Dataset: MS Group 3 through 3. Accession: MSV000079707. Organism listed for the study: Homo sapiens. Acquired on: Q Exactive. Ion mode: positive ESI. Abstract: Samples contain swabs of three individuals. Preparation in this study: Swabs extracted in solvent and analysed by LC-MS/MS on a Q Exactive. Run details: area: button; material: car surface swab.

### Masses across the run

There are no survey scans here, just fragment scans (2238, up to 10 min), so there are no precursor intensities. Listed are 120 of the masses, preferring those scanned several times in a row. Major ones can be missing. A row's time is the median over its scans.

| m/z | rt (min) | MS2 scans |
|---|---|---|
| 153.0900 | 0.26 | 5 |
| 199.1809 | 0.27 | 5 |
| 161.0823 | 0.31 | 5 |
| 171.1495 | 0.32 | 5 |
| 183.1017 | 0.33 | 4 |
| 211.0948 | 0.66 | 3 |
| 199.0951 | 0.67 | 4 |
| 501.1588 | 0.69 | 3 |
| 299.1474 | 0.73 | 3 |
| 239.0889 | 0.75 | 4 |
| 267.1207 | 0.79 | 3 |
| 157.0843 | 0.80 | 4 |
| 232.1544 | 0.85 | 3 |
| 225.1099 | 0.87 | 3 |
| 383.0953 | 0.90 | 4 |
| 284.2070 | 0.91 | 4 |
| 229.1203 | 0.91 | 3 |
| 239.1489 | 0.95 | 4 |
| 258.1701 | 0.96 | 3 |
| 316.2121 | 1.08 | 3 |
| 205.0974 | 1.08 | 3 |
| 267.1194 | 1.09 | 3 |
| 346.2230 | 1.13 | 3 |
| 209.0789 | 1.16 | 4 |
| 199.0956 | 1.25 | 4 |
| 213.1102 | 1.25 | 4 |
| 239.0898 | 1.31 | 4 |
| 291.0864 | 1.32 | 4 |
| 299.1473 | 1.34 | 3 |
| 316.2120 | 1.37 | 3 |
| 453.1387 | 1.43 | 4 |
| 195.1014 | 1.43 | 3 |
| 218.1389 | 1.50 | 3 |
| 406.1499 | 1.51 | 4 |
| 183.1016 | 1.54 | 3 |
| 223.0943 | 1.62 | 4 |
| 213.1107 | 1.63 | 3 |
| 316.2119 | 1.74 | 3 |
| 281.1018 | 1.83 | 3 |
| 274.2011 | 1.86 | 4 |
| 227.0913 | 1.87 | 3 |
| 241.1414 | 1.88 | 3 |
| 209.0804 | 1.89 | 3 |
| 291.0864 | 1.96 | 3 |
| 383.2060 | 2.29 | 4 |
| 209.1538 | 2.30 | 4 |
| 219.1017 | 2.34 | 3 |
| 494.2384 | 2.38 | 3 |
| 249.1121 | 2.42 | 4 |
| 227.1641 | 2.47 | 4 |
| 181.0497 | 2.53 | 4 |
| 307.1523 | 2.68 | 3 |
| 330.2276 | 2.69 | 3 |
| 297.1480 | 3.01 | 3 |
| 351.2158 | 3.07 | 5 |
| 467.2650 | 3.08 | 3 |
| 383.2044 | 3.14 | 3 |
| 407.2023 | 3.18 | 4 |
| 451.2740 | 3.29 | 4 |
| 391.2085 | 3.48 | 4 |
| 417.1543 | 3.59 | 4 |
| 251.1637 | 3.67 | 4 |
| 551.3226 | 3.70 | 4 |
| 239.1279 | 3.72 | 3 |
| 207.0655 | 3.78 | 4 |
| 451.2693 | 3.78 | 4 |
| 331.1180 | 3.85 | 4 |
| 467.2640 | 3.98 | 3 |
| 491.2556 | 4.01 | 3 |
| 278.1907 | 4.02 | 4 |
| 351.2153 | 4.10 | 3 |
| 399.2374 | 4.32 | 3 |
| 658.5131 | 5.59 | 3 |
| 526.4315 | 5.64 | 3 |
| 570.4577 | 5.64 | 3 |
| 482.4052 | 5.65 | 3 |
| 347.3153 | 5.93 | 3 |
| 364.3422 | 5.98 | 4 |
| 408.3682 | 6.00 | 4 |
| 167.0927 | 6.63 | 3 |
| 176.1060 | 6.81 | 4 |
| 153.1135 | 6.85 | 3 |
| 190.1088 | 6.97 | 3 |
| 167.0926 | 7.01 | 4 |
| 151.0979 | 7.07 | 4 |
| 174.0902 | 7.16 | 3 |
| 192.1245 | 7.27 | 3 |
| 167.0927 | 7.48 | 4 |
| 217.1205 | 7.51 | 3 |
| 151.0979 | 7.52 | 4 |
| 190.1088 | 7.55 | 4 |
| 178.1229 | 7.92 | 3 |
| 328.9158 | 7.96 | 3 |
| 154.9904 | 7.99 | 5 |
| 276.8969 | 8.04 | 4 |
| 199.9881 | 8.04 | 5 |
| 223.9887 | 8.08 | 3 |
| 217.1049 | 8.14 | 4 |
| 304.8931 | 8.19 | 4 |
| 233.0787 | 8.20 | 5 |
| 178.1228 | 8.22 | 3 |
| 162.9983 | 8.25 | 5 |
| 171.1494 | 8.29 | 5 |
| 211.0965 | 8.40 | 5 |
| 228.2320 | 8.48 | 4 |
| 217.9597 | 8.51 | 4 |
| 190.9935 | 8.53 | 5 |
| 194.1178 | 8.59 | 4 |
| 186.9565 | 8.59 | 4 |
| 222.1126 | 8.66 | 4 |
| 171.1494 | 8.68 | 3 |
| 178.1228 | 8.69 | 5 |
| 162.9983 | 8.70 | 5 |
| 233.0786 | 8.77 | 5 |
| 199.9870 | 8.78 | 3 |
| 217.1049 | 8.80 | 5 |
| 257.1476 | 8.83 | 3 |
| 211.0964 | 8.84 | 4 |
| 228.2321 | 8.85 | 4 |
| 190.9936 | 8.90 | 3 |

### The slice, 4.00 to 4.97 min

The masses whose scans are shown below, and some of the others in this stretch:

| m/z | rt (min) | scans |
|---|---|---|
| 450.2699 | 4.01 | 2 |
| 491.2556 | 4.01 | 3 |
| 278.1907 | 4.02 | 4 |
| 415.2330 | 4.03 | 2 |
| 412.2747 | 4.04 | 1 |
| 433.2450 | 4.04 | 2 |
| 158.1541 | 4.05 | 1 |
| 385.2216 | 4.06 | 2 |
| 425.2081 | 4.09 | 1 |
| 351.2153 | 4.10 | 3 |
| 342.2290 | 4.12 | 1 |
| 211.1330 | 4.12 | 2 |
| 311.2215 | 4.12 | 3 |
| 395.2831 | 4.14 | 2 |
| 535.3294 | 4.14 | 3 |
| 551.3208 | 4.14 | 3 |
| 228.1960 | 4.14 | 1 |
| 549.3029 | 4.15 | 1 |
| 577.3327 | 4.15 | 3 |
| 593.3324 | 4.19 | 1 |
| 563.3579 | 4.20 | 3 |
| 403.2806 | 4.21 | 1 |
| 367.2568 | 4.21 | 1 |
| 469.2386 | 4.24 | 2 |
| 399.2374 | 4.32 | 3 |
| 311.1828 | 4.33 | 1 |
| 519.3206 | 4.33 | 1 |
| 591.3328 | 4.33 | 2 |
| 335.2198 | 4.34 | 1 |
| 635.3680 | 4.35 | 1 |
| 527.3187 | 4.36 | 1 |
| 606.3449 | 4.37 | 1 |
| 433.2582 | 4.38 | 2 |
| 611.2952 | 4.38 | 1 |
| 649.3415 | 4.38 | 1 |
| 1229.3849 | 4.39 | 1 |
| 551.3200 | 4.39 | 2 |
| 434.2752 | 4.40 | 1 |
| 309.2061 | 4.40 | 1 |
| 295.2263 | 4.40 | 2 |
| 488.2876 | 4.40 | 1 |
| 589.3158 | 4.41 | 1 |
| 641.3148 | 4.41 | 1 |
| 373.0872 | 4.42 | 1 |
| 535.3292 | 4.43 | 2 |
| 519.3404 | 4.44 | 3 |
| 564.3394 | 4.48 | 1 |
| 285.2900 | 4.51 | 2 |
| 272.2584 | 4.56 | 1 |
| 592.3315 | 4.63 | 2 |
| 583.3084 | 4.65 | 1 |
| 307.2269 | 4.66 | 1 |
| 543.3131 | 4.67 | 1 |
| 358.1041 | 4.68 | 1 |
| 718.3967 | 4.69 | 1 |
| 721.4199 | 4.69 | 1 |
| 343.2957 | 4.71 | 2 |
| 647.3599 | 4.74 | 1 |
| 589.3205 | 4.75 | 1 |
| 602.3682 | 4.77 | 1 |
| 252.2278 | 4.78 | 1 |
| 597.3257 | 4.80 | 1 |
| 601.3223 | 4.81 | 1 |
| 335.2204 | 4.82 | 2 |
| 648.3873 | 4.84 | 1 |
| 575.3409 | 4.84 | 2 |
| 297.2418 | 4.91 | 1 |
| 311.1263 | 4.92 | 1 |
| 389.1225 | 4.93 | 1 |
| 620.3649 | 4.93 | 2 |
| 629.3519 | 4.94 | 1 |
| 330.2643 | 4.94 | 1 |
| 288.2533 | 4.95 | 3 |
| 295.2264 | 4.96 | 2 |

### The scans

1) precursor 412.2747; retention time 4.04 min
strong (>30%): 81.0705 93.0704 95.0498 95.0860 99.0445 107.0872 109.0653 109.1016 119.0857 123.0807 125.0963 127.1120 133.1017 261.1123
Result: By mass alone: 133.1017 C10H13+, 127.1120 C8H15O+, 119.0857 C9H11+, 109.1016 C8H13+, 109.0653 C7H9O+, 99.0445 C5H7O2+, 95.0860 C7H11+, 95.0498 C6H7O+, 93.0704 C7H9+, 81.0705 C6H9+.

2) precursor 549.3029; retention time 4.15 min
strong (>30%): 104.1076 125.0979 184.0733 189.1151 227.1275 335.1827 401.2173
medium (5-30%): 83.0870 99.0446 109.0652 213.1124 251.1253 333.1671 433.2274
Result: By mass alone: 109.0652 C7H9O+, 104.1076 C5H14NO+, 99.0446 C5H7O2+.

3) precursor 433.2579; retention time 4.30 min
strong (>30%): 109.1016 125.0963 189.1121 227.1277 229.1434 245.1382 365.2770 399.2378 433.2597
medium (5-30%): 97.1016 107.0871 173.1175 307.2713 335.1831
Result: By mass alone: 173.1175 C9H17O3+, 109.1016 C8H13+, 97.1016 C7H13+.

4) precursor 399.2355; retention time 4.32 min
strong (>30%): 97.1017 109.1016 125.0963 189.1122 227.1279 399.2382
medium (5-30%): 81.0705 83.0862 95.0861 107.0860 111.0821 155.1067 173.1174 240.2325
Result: C21H35O7+; most likely C21H34O7 as [M+H]+. No structure assigned.
Peak assignments:
  399.2382 precursor
  227.1279 C12H19O4+ (loss of C9H16O3)
  189.1122 C9H17O4+
  173.1174 C9H17O3+
  155.1067 C9H15O2+
  109.1016 C8H13+
  107.0860 C8H11+
  97.1017 C7H13+
  95.0861 C7H11+
  83.0862 C6H11+
  81.0705 C6H9+

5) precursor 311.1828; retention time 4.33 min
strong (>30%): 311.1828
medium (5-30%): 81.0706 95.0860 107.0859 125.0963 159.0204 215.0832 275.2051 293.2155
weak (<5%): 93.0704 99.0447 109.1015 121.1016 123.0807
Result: By mass alone: 121.1016 C9H13+, 109.1015 C8H13+, 107.0859 C8H11+, 99.0447 C5H7O2+, 95.0860 C7H11+, 93.0704 C7H9+, 81.0706 C6H9+.

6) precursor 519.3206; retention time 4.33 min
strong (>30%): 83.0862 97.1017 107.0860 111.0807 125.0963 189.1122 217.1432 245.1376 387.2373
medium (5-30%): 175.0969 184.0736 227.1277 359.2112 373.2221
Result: Formula candidates: C24H47N4O6S+, score 0.26. By mass alone: 111.0807 C7H11O+, 107.0860 C8H11+, 97.1017 C7H13+, 83.0862 C6H11+.

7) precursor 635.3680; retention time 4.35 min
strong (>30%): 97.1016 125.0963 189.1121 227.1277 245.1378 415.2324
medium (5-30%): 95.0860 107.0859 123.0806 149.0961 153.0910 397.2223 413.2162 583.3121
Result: By mass alone: 107.0859 C8H11+, 97.1016 C7H13+, 95.0860 C7H11+.

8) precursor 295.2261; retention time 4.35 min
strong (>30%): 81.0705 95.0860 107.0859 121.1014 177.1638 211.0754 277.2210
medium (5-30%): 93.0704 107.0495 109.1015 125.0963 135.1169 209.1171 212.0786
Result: C18H31O3+; most likely C18H30O3 as [M+H]+. No structure assigned.
Peak assignments:
  209.1171 C12H17O3+ (loss of C6H14)
  177.1638 C13H21+ (loss of C5H10O3)
  135.1169 C10H15+ (loss of C8H16O3)
  121.1014 C9H13+ (loss of C9H18O3)
  109.1015 C8H13+ (loss of C10H18O3)
  107.0859 C8H11+ (loss of C10H20O3)
  107.0495 C7H7O+ (loss of C11H24O2)
  95.0860 C7H11+
  93.0704 C7H9+
  81.0705 C6H9+

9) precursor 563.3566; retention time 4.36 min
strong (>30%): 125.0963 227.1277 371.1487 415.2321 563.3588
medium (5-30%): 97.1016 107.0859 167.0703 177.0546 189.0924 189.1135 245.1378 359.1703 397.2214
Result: By mass alone: 107.0859 C8H11+, 97.1016 C7H13+.

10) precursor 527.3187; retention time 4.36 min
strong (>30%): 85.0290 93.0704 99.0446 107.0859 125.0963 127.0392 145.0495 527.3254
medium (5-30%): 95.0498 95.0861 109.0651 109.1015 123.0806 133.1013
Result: By mass alone: 133.1013 C10H13+, 127.0392 C6H7O3+, 109.1015 C8H13+, 109.0651 C7H9O+, 107.0859 C8H11+, 99.0446 C5H7O2+, 95.0861 C7H11+, 95.0498 C6H7O+, 93.0704 C7H9+, 85.0290 C4H5O2+.

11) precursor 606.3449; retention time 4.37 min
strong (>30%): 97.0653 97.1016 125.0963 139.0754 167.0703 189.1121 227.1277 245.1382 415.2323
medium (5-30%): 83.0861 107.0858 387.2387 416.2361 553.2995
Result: By mass alone: 107.0858 C8H11+, 97.1016 C7H13+, 97.0653 C6H9O+, 83.0861 C6H11+.

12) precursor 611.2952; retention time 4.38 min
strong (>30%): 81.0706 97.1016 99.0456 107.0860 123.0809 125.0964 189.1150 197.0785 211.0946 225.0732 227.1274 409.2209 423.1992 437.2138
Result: By mass alone: 107.0860 C8H11+, 97.1016 C7H13+, 81.0706 C6H9+.

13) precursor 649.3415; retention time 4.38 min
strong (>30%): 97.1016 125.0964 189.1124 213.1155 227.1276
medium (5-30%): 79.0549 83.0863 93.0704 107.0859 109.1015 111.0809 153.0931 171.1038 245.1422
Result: By mass alone: 111.0809 C7H11O+, 109.1015 C8H13+, 107.0859 C8H11+, 97.1016 C7H13+, 93.0704 C7H9+, 83.0863 C6H11+, 79.0549 C6H7+.

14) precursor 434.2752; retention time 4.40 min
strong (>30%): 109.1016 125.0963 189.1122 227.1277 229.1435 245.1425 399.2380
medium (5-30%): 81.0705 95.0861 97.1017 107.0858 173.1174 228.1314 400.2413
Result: C21H40NO8+; most likely C21H36O8 as [M+NH4]+. No structure assigned.
Peak assignments:
  399.2380 C21H35O7+ (loss of H2O + NH3)
  229.1435 C12H21O4+
  227.1277 C12H19O4+
  189.1122 C9H17O4+
  173.1174 C9H17O3+
  109.1016 C8H13+
  107.0858 C8H11+
  97.1017 C7H13+
  95.0861 C7H11+
  81.0705 C6H9+

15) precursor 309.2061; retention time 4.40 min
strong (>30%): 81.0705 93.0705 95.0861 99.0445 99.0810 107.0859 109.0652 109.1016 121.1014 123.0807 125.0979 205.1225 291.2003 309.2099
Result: By mass alone: 121.1014 C9H13+, 109.1016 C8H13+, 109.0652 C7H9O+, 107.0859 C8H11+, 99.0810 C6H11O+, 99.0445 C5H7O2+, 95.0861 C7H11+, 93.0705 C7H9+, 81.0705 C6H9+.

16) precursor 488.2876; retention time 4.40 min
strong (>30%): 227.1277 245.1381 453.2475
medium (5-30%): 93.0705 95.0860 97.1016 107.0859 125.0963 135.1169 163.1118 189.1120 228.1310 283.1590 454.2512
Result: Formula candidates: C24H42NO9+, score 0.14. By mass alone: 135.1169 C10H15+, 107.0859 C8H11+, 97.1016 C7H13+, 95.0860 C7H11+, 93.0705 C7H9+.

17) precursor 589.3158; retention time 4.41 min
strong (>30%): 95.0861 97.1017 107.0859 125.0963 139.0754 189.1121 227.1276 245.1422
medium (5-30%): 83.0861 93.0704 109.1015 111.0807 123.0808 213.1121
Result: By mass alone: 111.0807 C7H11O+, 109.1015 C8H13+, 107.0859 C8H11+, 97.1017 C7H13+, 95.0861 C7H11+, 93.0704 C7H9+, 83.0861 C6H11+.

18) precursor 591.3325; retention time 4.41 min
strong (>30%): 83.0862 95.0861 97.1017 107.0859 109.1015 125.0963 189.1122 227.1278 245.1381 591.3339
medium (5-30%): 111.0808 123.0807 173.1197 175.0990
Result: By mass alone: 111.0808 C7H11O+, 109.1015 C8H13+, 107.0859 C8H11+, 97.1017 C7H13+, 95.0861 C7H11+, 83.0862 C6H11+.

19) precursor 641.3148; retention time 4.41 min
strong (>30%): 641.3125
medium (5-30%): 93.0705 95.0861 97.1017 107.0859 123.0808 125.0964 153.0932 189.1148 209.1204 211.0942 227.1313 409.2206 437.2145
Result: Ion formula probably C30H50NaO13+. Another ion of the same compound would help confirm this.

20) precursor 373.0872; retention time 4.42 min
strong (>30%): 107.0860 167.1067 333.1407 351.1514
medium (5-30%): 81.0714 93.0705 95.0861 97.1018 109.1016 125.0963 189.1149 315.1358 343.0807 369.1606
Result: By mass alone: 109.1016 C8H13+, 107.0860 C8H11+, 97.1018 C7H13+, 95.0861 C7H11+, 93.0705 C7H9+.

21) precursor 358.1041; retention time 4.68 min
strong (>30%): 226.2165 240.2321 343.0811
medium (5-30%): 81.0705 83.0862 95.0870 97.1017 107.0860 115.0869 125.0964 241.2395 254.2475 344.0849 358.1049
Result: By mass alone: 115.0869 C5H11N2O+, 107.0860 C8H11+, 97.1017 C7H13+, 83.0862 C6H11+, 81.0705 C6H9+.

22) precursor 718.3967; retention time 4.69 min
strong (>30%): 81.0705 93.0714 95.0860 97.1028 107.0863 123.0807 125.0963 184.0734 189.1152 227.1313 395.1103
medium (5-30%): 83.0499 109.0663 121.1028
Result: By mass alone: 107.0863 C8H11+, 95.0860 C7H11+, 83.0499 C5H7O+, 81.0705 C6H9+.

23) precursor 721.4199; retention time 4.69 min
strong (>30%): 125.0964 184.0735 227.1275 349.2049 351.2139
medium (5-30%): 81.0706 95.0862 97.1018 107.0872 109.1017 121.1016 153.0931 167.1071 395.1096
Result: By mass alone: 121.1016 C9H13+, 109.1017 C8H13+, 97.1018 C7H13+, 95.0862 C7H11+, 81.0706 C6H9+.

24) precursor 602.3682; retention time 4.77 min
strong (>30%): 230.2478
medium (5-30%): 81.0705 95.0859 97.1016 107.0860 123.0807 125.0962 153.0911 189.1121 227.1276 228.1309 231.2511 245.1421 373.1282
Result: Formula candidates: C34H52NO8+, score 0.59. Assuming C34H52NO8+: fragment formulas: 373.1282 C20H21O7+, 230.2478 C14H32NO+, 227.1276 C12H19O4+, 189.1121 C9H17O4+, 153.0911 C9H13O2+, 107.0860 C8H11+, 97.1016 C7H13+, 95.0859 C7H11+, 81.0705 C6H9+.

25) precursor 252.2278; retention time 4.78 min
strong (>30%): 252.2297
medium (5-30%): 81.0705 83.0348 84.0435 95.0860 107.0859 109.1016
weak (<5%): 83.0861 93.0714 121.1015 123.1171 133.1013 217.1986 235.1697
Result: Unknown.

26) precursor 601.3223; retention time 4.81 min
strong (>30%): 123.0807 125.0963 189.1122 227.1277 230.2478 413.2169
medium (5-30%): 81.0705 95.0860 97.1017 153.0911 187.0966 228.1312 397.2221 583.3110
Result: C30H49O12+; most likely C30H48O12 as [M+H]+. No structure assigned.
Peak assignments:
  583.3110 C30H47O11+ (loss of H2O)
  413.2169 C21H33O8+ (loss of C9H16O4)
  397.2221 C21H33O7+
  227.1277 C12H19O4+
  189.1122 C9H17O4+
  187.0966 C9H15O4+
  153.0911 C9H13O2+
  97.1017 C7H13+
  95.0860 C7H11+
  81.0705 C6H9+

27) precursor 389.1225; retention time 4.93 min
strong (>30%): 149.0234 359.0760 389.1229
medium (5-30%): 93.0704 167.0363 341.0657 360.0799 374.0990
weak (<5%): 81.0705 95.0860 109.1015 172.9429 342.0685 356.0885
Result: [M+H]+ of C20H20O8; a weak lead is 5-Demethylnobiletin, COc1ccc(-c2cc(=O)c3c(O)c(OC)c(OC)c(OC)c3o2)cc1OC or something close to it.
Peak assignments:
  389.1229 precursor
  374.0990 C19H18O8+•
  359.0760 C18H15O8+ (loss of C2H6)
  341.0657 C18H13O7+
  149.0234 C8H5O3+
  109.1015 C8H13+
  95.0860 C7H11+
  93.0704 C7H9+
  81.0705 C6H9+

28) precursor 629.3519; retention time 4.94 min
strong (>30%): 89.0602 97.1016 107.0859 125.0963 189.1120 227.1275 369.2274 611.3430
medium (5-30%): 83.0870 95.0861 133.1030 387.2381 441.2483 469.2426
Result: Formula candidates: C32H53O12+, score 0.60; C30H54NaO12+, score 0.09. Top candidate: [M+H]+ of C32H52O12. Assuming C32H53O12+: assigned ions: 611.3430 C32H51O11+, 469.2426 C24H37O9+, 441.2483 C23H37O8+, 387.2381 C20H35O7+, 369.2274 C20H33O6+, 227.1275 C12H19O4+, 189.1120 C9H17O4+, 107.0859 C8H11+, 97.1016 C7H13+, 95.0861 C7H11+, 89.0602 C4H9O2+. Losses from the precursor: H2O to 611.3430.

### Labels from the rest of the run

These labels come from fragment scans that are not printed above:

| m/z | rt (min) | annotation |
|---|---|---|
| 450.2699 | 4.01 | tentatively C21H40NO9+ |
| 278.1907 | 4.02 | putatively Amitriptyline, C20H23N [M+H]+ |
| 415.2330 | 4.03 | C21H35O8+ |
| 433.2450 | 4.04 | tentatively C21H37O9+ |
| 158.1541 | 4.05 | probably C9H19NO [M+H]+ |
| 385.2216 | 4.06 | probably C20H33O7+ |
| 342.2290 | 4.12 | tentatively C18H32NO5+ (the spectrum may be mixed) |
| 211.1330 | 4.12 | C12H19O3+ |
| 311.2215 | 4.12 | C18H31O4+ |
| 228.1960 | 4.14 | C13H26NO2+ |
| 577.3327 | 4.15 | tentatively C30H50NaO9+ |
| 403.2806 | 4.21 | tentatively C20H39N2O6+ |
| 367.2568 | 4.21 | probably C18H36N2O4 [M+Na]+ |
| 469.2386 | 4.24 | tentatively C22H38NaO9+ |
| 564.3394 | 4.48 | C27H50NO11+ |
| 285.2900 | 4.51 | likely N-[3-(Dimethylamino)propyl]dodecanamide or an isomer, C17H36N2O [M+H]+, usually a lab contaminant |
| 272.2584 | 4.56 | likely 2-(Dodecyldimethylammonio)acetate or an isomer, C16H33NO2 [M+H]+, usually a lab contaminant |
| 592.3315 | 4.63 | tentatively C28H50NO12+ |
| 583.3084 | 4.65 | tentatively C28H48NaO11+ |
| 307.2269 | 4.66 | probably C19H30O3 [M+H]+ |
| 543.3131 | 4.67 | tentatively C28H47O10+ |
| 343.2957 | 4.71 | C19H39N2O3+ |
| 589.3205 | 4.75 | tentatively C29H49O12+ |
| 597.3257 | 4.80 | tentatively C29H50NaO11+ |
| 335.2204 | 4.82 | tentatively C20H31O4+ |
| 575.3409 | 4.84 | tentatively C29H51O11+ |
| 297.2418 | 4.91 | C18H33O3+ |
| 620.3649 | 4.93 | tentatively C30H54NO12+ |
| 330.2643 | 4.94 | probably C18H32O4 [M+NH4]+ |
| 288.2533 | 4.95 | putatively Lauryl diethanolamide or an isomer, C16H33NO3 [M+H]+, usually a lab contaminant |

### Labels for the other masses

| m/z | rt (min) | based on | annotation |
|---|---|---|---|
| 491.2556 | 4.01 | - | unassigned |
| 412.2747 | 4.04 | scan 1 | unassigned |
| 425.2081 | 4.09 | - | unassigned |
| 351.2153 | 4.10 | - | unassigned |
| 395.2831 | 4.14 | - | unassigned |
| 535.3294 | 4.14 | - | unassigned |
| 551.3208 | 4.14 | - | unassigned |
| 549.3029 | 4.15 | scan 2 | unassigned |
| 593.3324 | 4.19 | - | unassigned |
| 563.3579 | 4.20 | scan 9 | unassigned |
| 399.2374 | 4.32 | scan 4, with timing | probably [M+H-H2O]+ of the molecule that gives 434.2752 (C21H36O8) |
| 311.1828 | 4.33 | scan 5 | unassigned |
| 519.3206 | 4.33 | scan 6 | unassigned |
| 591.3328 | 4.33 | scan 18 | unassigned |
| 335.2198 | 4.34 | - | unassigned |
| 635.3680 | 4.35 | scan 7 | unassigned |
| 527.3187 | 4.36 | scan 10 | unassigned |
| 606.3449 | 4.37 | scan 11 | unassigned |
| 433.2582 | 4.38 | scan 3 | unassigned |
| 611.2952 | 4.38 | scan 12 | unassigned |
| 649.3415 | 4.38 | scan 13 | unassigned |
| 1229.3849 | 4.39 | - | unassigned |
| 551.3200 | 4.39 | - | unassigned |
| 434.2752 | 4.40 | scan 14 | probably C21H36O8 [M+NH4]+ |
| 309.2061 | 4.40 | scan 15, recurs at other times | unassigned (perhaps background, or a peak's tail) |
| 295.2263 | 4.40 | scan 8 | probably C18H30O3 [M+H]+ |
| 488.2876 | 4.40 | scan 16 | unassigned |
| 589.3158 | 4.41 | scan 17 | unassigned |
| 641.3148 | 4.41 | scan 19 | tentatively C30H50NaO13+ |
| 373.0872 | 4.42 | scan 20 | unassigned |
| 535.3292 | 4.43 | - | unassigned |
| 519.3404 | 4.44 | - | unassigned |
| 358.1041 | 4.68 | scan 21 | unassigned |
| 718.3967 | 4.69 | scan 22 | unassigned |
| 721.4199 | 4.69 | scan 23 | unassigned |
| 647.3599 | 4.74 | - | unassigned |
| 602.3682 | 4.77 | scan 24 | unassigned |
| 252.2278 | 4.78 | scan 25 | unassigned |
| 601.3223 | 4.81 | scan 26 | probably C30H48O12 [M+H]+ |
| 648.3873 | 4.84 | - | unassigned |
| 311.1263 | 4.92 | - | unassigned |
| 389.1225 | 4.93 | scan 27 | tentatively 5-Demethylnobiletin or an isomer, C20H20O8 [M+H]+ |
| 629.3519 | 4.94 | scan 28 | unassigned |
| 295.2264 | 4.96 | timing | probably [M+H-H2O]+ of the molecule that gives 330.2643 (C18H32O4) |

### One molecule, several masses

- At 4.40 min, 2 masses probably come from one molecule, C21H36O8: 434.2752 [M+NH4]+ and 399.2374 [M+H-H2O]+.
- At 4.94 min, 2 masses probably come from one molecule, C18H32O4: 330.2643 [M+NH4]+ and 295.2264 [M+H-H2O]+.